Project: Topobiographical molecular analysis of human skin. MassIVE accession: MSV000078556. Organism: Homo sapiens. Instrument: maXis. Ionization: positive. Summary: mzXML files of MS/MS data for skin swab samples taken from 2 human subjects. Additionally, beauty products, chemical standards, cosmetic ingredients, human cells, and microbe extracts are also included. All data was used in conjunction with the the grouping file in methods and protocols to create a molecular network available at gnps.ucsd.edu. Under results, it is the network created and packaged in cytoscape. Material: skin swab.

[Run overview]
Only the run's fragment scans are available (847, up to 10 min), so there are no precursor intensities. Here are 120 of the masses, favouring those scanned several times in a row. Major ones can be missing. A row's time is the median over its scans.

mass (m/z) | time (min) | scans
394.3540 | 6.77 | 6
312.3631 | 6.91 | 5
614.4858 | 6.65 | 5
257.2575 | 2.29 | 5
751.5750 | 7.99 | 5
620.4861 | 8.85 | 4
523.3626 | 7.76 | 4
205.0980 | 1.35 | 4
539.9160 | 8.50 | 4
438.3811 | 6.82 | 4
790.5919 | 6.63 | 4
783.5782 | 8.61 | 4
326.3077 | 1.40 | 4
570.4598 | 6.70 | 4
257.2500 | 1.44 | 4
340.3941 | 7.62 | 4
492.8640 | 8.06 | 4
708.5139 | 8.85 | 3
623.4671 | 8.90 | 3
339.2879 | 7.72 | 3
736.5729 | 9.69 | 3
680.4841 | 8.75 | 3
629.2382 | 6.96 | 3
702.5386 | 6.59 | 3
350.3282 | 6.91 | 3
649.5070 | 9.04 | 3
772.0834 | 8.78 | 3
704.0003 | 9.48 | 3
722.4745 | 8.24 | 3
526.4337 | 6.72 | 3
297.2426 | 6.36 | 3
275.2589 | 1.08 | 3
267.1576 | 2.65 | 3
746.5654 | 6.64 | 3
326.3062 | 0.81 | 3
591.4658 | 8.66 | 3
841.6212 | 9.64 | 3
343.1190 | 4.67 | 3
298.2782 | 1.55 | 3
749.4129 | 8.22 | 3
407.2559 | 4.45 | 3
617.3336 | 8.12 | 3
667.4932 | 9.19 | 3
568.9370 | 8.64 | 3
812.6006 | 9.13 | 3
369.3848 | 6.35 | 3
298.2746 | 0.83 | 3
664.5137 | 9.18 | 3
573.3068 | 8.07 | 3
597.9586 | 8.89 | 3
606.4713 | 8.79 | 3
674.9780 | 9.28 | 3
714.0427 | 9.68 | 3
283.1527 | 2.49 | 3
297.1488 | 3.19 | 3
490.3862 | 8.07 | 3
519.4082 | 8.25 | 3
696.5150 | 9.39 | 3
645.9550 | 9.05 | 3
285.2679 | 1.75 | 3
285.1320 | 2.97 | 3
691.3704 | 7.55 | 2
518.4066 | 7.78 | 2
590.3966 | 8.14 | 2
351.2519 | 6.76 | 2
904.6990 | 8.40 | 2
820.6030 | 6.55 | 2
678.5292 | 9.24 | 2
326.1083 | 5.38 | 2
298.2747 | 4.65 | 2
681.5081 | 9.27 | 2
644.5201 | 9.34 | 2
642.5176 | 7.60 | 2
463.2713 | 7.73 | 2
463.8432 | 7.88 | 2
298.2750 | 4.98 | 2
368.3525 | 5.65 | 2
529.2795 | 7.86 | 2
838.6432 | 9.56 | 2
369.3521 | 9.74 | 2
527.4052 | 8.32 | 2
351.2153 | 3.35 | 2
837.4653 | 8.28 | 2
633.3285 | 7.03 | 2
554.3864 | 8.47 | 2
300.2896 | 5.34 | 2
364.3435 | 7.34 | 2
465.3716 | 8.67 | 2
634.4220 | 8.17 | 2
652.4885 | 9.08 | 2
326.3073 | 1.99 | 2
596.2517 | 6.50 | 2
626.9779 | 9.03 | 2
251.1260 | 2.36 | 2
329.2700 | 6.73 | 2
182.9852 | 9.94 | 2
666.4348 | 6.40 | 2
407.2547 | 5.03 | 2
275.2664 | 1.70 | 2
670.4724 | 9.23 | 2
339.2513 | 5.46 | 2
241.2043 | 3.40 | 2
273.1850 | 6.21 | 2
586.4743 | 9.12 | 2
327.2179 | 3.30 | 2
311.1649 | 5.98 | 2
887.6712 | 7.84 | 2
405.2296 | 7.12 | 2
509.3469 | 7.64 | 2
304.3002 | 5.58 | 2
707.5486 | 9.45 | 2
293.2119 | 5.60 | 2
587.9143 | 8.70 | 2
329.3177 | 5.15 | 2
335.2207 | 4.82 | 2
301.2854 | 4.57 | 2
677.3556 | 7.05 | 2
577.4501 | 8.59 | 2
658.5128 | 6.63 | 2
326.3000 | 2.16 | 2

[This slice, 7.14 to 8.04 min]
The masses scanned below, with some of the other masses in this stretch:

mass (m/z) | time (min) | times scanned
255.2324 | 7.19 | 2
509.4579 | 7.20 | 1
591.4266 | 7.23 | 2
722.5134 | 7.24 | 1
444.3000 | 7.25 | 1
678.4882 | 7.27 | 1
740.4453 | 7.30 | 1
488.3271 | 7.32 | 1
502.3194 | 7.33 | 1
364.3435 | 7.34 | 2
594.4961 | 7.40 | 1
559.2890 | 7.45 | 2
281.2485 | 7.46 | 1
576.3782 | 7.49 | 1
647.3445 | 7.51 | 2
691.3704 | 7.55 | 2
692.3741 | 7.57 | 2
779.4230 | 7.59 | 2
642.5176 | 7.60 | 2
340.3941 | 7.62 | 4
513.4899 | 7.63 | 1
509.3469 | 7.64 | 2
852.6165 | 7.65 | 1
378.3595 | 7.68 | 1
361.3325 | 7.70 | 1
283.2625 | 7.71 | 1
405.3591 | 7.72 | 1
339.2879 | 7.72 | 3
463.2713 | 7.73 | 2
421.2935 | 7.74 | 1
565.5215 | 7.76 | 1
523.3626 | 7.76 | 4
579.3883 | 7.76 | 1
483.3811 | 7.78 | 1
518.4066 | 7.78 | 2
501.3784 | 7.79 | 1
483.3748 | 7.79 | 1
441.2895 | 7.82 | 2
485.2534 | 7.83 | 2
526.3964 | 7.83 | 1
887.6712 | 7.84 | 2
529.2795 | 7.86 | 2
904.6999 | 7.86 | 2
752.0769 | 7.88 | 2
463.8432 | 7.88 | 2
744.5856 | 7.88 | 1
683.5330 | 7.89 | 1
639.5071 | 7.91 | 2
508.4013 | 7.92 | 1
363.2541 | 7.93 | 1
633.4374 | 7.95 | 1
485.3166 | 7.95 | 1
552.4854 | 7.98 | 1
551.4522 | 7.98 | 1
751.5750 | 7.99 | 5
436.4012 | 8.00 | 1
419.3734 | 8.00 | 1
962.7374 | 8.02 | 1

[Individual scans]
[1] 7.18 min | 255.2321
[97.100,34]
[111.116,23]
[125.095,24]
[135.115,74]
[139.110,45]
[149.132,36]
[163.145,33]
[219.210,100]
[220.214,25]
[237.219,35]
Ion formula C16H31O2+; adduct and structure open. Estimated probability 1.00.

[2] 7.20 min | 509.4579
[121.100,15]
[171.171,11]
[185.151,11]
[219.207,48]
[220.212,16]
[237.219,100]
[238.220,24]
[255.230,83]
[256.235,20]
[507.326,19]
Ion formula C32H61O4+; adduct and structure open. Estimated probability 0.98.

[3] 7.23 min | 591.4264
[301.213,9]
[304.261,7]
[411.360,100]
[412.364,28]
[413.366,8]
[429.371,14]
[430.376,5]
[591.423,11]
Ion C35H59O7+, likely [M+H]+ of C35H58O7; structure open. Estimated probability 0.91.
Candidates for C35H58O7 [M+H]+, with the chance of each:
CCC(CCC(C)C1CCC2C3C(=O)C=C4CC(OC5OC(CO)C(O)C(O)C5O)CCC4(C)C3CCC12C)C(C)C (47%)
something else (53%)

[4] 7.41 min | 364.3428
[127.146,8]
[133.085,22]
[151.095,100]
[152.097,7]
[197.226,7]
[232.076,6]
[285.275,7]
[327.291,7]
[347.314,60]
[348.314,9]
Ion C20H46NO4+, likely [M+NH4]+ of C20H42O4; structure open. Estimated probability 0.94.
Candidates for C20H42O4 [M+NH4]+, with the chance of each:
2-[2-(2-tetradecoxyethoxy)ethoxy]ethanol, CCCCCCCCCCCCCCOCCOCCOCCO (48%)
something else (52%)

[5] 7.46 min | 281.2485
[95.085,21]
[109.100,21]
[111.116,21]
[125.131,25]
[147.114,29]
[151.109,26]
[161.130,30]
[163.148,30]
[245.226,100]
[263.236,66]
Ion formula C18H33O2+; adduct and structure open. Estimated probability 0.99.

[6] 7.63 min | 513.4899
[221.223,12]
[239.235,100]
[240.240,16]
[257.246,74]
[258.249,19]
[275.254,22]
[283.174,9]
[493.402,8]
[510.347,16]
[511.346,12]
Ion formula C32H65O4+; adduct and structure open. Estimated probability 0.99.

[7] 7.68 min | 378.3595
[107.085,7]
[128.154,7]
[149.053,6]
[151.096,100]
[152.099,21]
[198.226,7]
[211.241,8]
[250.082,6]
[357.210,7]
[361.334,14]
Losses from the precursor: NH3 to 361.334. Ion C21H48NO4+, likely [M+NH4]+ of C21H44O4; structure open. A better scan would help confirm this. Estimated probability 0.89.
Candidates for C21H44O4 [M+NH4]+, with the chance of each:
2-[2-(2-pentadecoxyethoxy)ethoxy]ethanol, CCCCCCCCCCCCCCCOCCOCCOCCO (19%)
CC(C)CCCCCCCCCCCCOCCOCCOCCO (in silico) (3%)
something else (78%)

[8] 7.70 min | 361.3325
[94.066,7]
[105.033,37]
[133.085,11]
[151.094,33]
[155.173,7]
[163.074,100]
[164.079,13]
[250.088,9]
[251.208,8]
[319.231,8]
Appears at about the same time as scan 7, and the two masses fit one molecule, C21H44O4, as [M+NH4]+ there and [M+H]+ here. So this ion is probably C21H45O4+.

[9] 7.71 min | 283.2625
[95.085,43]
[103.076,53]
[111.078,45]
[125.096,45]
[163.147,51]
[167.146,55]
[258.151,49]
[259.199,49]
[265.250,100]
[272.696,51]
Losses from the precursor: H2O to 265.250. Ion C18H35O2+, likely [M+H]+ of C18H34O2; structure open.

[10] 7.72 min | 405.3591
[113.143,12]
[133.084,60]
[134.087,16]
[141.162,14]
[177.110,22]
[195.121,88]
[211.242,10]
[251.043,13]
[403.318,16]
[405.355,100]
Ion C23H49O5+, likely [M+H]+ of C23H48O5; structure open. Estimated probability 0.71.
Candidates for C23H48O5 [M+H]+, with the chance of each:
2-[2-[2-(2-pentadecoxyethoxy)ethoxy]ethoxy]ethanol, CCCCCCCCCCCCCCCOCCOCCOCCOCCO (29%)
2-[2-[2-(2-pentadecan-8-yloxyethoxy)ethoxy]ethoxy]ethanol, CCCCCCCC(CCCCCCC)OCCOCCOCCOCCO (3%)
something else (68%)

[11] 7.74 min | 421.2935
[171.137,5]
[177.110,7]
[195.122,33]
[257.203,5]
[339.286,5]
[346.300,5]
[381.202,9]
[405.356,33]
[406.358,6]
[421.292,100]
Ion formula C23H42NaO5+; adduct and structure open. This ion alone may not settle the call.

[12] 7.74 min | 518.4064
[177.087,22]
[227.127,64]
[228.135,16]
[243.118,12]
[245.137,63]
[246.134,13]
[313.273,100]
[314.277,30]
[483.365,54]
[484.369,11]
Losses from the precursor: H2O + NH3 to 483.365. Ion formula probably C28H56NO7+.

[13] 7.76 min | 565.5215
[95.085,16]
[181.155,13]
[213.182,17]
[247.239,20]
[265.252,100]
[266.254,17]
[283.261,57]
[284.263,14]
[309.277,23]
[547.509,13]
Elutes with scan 9, and together they fit one molecule, C18H34O2, as [M+H]+ there and [2M+H]+ here. So this ion is probably C36H69O4+.

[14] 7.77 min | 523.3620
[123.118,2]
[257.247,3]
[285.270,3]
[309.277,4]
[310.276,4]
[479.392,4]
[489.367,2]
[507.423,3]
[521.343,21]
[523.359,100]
Ion formula C28H52NaO7+; adduct and structure open. This ion alone may not settle the call.

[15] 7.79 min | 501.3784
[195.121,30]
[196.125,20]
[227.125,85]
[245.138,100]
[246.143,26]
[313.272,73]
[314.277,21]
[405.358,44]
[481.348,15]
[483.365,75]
Losses from the precursor: H2O to 483.365. Ion formula probably C28H53O7+.

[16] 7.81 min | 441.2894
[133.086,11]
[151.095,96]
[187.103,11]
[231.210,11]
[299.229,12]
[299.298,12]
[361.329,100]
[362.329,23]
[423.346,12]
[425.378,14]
Losses from the precursor: SO3 to 361.329. [M+H]+ of C21H44O7S; a weak lead is 2-[2-(2-pentadecoxyethoxy)ethoxy]ethyl hydrogen sulfate, CCCCCCCCCCCCCCCOCCOCCOCCOS(=O)(=O)O or something close to it. A better scan would help confirm this. Estimated probability 0.57.

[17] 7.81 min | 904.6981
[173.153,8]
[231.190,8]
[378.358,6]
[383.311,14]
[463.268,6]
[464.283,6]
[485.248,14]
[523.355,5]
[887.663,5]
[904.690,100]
Losses from the precursor: NH3 to 887.663. Ion formula probably C46H98NO15+. This ion alone may not settle the call. Estimated probability 0.66.

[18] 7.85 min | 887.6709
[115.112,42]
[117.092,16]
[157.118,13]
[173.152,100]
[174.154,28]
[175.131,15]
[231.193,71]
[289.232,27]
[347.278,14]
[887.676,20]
Ion formula probably C46H95O15+. Estimated probability 0.64.
Candidates for C46H94O15 [M+H]+, with the chance of each:
CCCCOCC(C)OCC(C)OCC(C)OCC(C)OCC(C)OCC(C)OCC(C)OCC(C)OCC(C)OCC(C)OCC(C)OCC(C)OCC(C)OCC(C)O (37%)
CCCCOC(C)COC(C)COC(C)COC(C)COC(C)COC(C)COC(C)COC(C)COC(C)COC(C)COC(C)COC(C)COC(C)COC(C)CO (14%)
something else (49%)

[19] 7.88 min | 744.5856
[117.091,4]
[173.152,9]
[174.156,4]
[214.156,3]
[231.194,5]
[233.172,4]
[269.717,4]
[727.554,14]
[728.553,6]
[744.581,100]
Losses from the precursor: NH3 to 727.554. Ion formula probably C38H82NO12+. A better scan would help confirm this. Estimated probability 0.88.

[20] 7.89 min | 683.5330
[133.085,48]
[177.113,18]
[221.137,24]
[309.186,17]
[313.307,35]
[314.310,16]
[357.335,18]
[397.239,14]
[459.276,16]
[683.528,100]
[M+H]+ of C36H74O11; a weak lead is CCCCCCCCCCCCCCCCOCCOCCOCCOCCOCCOCCOCCOCCOCCOCCO or something close to it. Estimated probability 0.53.

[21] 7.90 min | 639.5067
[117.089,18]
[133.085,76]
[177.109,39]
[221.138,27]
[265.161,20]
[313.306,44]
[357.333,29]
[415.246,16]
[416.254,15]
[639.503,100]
Ion C34H71O10+, likely [M+H]+ of C34H70O10; structure open. Estimated probability 0.79. Likely class: Organooxygen compounds. A better scan would help confirm this.
Candidates for C34H70O10 [M+H]+, with the chance of each:
CCCCCCCCCCCCCCCCOCCOCCOCCOCCOCCOCCOCCOCCOCCO (32%)
something else (68%)

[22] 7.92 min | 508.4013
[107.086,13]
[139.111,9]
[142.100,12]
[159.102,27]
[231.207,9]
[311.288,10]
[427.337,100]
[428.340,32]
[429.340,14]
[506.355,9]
Ion formula probably C30H54NO5+. Estimated probability 0.69.

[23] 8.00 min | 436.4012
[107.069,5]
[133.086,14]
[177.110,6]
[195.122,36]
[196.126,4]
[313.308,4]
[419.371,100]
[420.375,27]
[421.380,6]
Ion C24H54NO5+, likely [M+NH4]+ of C24H50O5; structure open. Estimated probability 0.96.
Candidates for C24H50O5 [M+NH4]+, with the chance of each:
2-[2-[2-(2-hexadecoxyethoxy)ethoxy]ethoxy]ethanol, CCCCCCCCCCCCCCCCOCCOCCOCCOCCO (50%)
something else (50%)

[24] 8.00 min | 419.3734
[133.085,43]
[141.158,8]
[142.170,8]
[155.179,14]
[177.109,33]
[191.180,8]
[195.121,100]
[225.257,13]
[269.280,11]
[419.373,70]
Appears at about the same time as scan 23, and together they fit one molecule, C24H50O5, as [M+NH4]+ there and [M+H]+ here. [M+H]+ of C24H50O5; a weak lead is 2-[2-[2-(2-hexadecoxyethoxy)ethoxy]ethoxy]ethanol, CCCCCCCCCCCCCCCCOCCOCCOCCOCCO or something close to it. Estimated probability 0.54. Likely class: Organooxygen compounds.

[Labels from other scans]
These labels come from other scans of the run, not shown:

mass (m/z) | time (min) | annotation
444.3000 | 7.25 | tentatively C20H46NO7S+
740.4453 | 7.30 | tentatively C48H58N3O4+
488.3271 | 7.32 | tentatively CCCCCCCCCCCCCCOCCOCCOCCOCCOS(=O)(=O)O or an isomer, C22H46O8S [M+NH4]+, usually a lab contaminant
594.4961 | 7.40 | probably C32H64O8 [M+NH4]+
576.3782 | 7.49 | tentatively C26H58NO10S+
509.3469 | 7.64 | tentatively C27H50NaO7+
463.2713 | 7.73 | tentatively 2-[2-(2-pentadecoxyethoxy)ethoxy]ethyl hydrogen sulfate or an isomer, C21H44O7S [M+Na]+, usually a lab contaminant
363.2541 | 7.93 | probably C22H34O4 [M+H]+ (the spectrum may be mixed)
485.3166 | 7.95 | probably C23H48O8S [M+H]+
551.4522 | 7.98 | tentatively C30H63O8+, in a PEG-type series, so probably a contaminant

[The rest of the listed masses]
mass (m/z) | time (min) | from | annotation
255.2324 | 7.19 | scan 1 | C16H31O2+
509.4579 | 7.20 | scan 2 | C32H61O4+
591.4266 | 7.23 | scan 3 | probably C35H58O7 [M+H]+
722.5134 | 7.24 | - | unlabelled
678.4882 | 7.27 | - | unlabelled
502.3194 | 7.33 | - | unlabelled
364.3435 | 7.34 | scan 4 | probably C20H42O4 [M+NH4]+
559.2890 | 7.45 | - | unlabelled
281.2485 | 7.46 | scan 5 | C18H33O2+
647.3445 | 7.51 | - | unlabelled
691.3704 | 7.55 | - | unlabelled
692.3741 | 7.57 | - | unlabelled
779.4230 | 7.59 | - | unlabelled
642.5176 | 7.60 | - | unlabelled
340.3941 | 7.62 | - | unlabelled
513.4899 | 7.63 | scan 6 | C32H65O4+
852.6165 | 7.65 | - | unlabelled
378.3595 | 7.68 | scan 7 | probably C21H44O4 [M+NH4]+
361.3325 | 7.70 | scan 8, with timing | probably [M+H]+ of the molecule that gives 378.3595 (C21H44O4)
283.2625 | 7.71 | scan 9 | probably C18H34O2 [M+H]+
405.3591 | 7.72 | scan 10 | probably C23H48O5 [M+H]+
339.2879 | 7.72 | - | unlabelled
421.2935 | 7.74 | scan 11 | probably C23H42NaO5+
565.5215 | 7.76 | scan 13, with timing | probably [2M+H]+ of the molecule that gives 283.2625 (C18H34O2)
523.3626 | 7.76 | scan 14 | probably C28H52NaO7+
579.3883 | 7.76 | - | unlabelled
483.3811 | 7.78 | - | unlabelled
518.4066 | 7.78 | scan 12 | tentatively C28H56NO7+
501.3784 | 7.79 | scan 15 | tentatively C28H53O7+
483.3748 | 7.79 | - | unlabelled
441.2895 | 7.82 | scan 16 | tentatively 2-[2-(2-pentadecoxyethoxy)ethoxy]ethyl hydrogen sulfate or an isomer, C21H44O7S [M+H]+, usually a lab contaminant
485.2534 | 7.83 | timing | probably [M+2Na-H]+ of the molecule that gives 441.2895 (C21H44O7S), usually a lab contaminant
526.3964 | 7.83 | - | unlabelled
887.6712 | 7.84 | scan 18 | tentatively C46H95O15+
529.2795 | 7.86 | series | probably a PEG-type polymer or detergent, in a series 44.026 Da apart in neutral mass
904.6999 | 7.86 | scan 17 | tentatively C46H98NO15+
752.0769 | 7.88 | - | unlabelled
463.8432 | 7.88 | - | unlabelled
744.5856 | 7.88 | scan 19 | tentatively C38H82NO12+
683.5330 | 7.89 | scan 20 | tentatively CCCCCCCCCCCCCCCCOCCOCCOCCOCCOCCOCCOCCOCCOCCOCCO or an isomer, C36H74O11 [M+H]+, usually a lab contaminant
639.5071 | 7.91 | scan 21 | probably C34H70O10 [M+H]+, in a PEG-type series, so probably a contaminant
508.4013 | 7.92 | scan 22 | tentatively C30H54NO5+
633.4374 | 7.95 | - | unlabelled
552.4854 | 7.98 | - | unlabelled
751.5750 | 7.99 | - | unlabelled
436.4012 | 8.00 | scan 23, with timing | probably [M+NH4]+ of the molecule that gives 419.3734 (C24H50O5), usually a lab contaminant
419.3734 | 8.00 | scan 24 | tentatively 2-[2-[2-(2-hexadecoxyethoxy)ethoxy]ethoxy]ethanol or an isomer, C24H50O5 [M+H]+, usually a lab contaminant
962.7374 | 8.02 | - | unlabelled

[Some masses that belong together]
- At 7.68 min, 2 masses probably come from one molecule, C21H44O4: 378.3595 [M+NH4]+ and 361.3325 [M+H]+.
- At 7.71 min, 2 masses probably come from one molecule, C18H34O2: 283.2625 [M+H]+ and 565.5215 [2M+H]+.
- At 7.82 min, 2 masses probably come from one molecule, tentatively 2-[2-(2-pentadecoxyethoxy)ethoxy]ethyl hydrogen sulfate or an isomer (C21H44O7S), usually a lab contaminant: 441.2895 [M+H]+ and 485.2534 [M+2Na-H]+.
- At 8.00 min, 2 masses probably come from one molecule, tentatively 2-[2-[2-(2-hexadecoxyethoxy)ethoxy]ethoxy]ethanol or an isomer (C24H50O5), usually a lab contaminant: 419.3734 [M+H]+ and 436.4012 [M+NH4]+.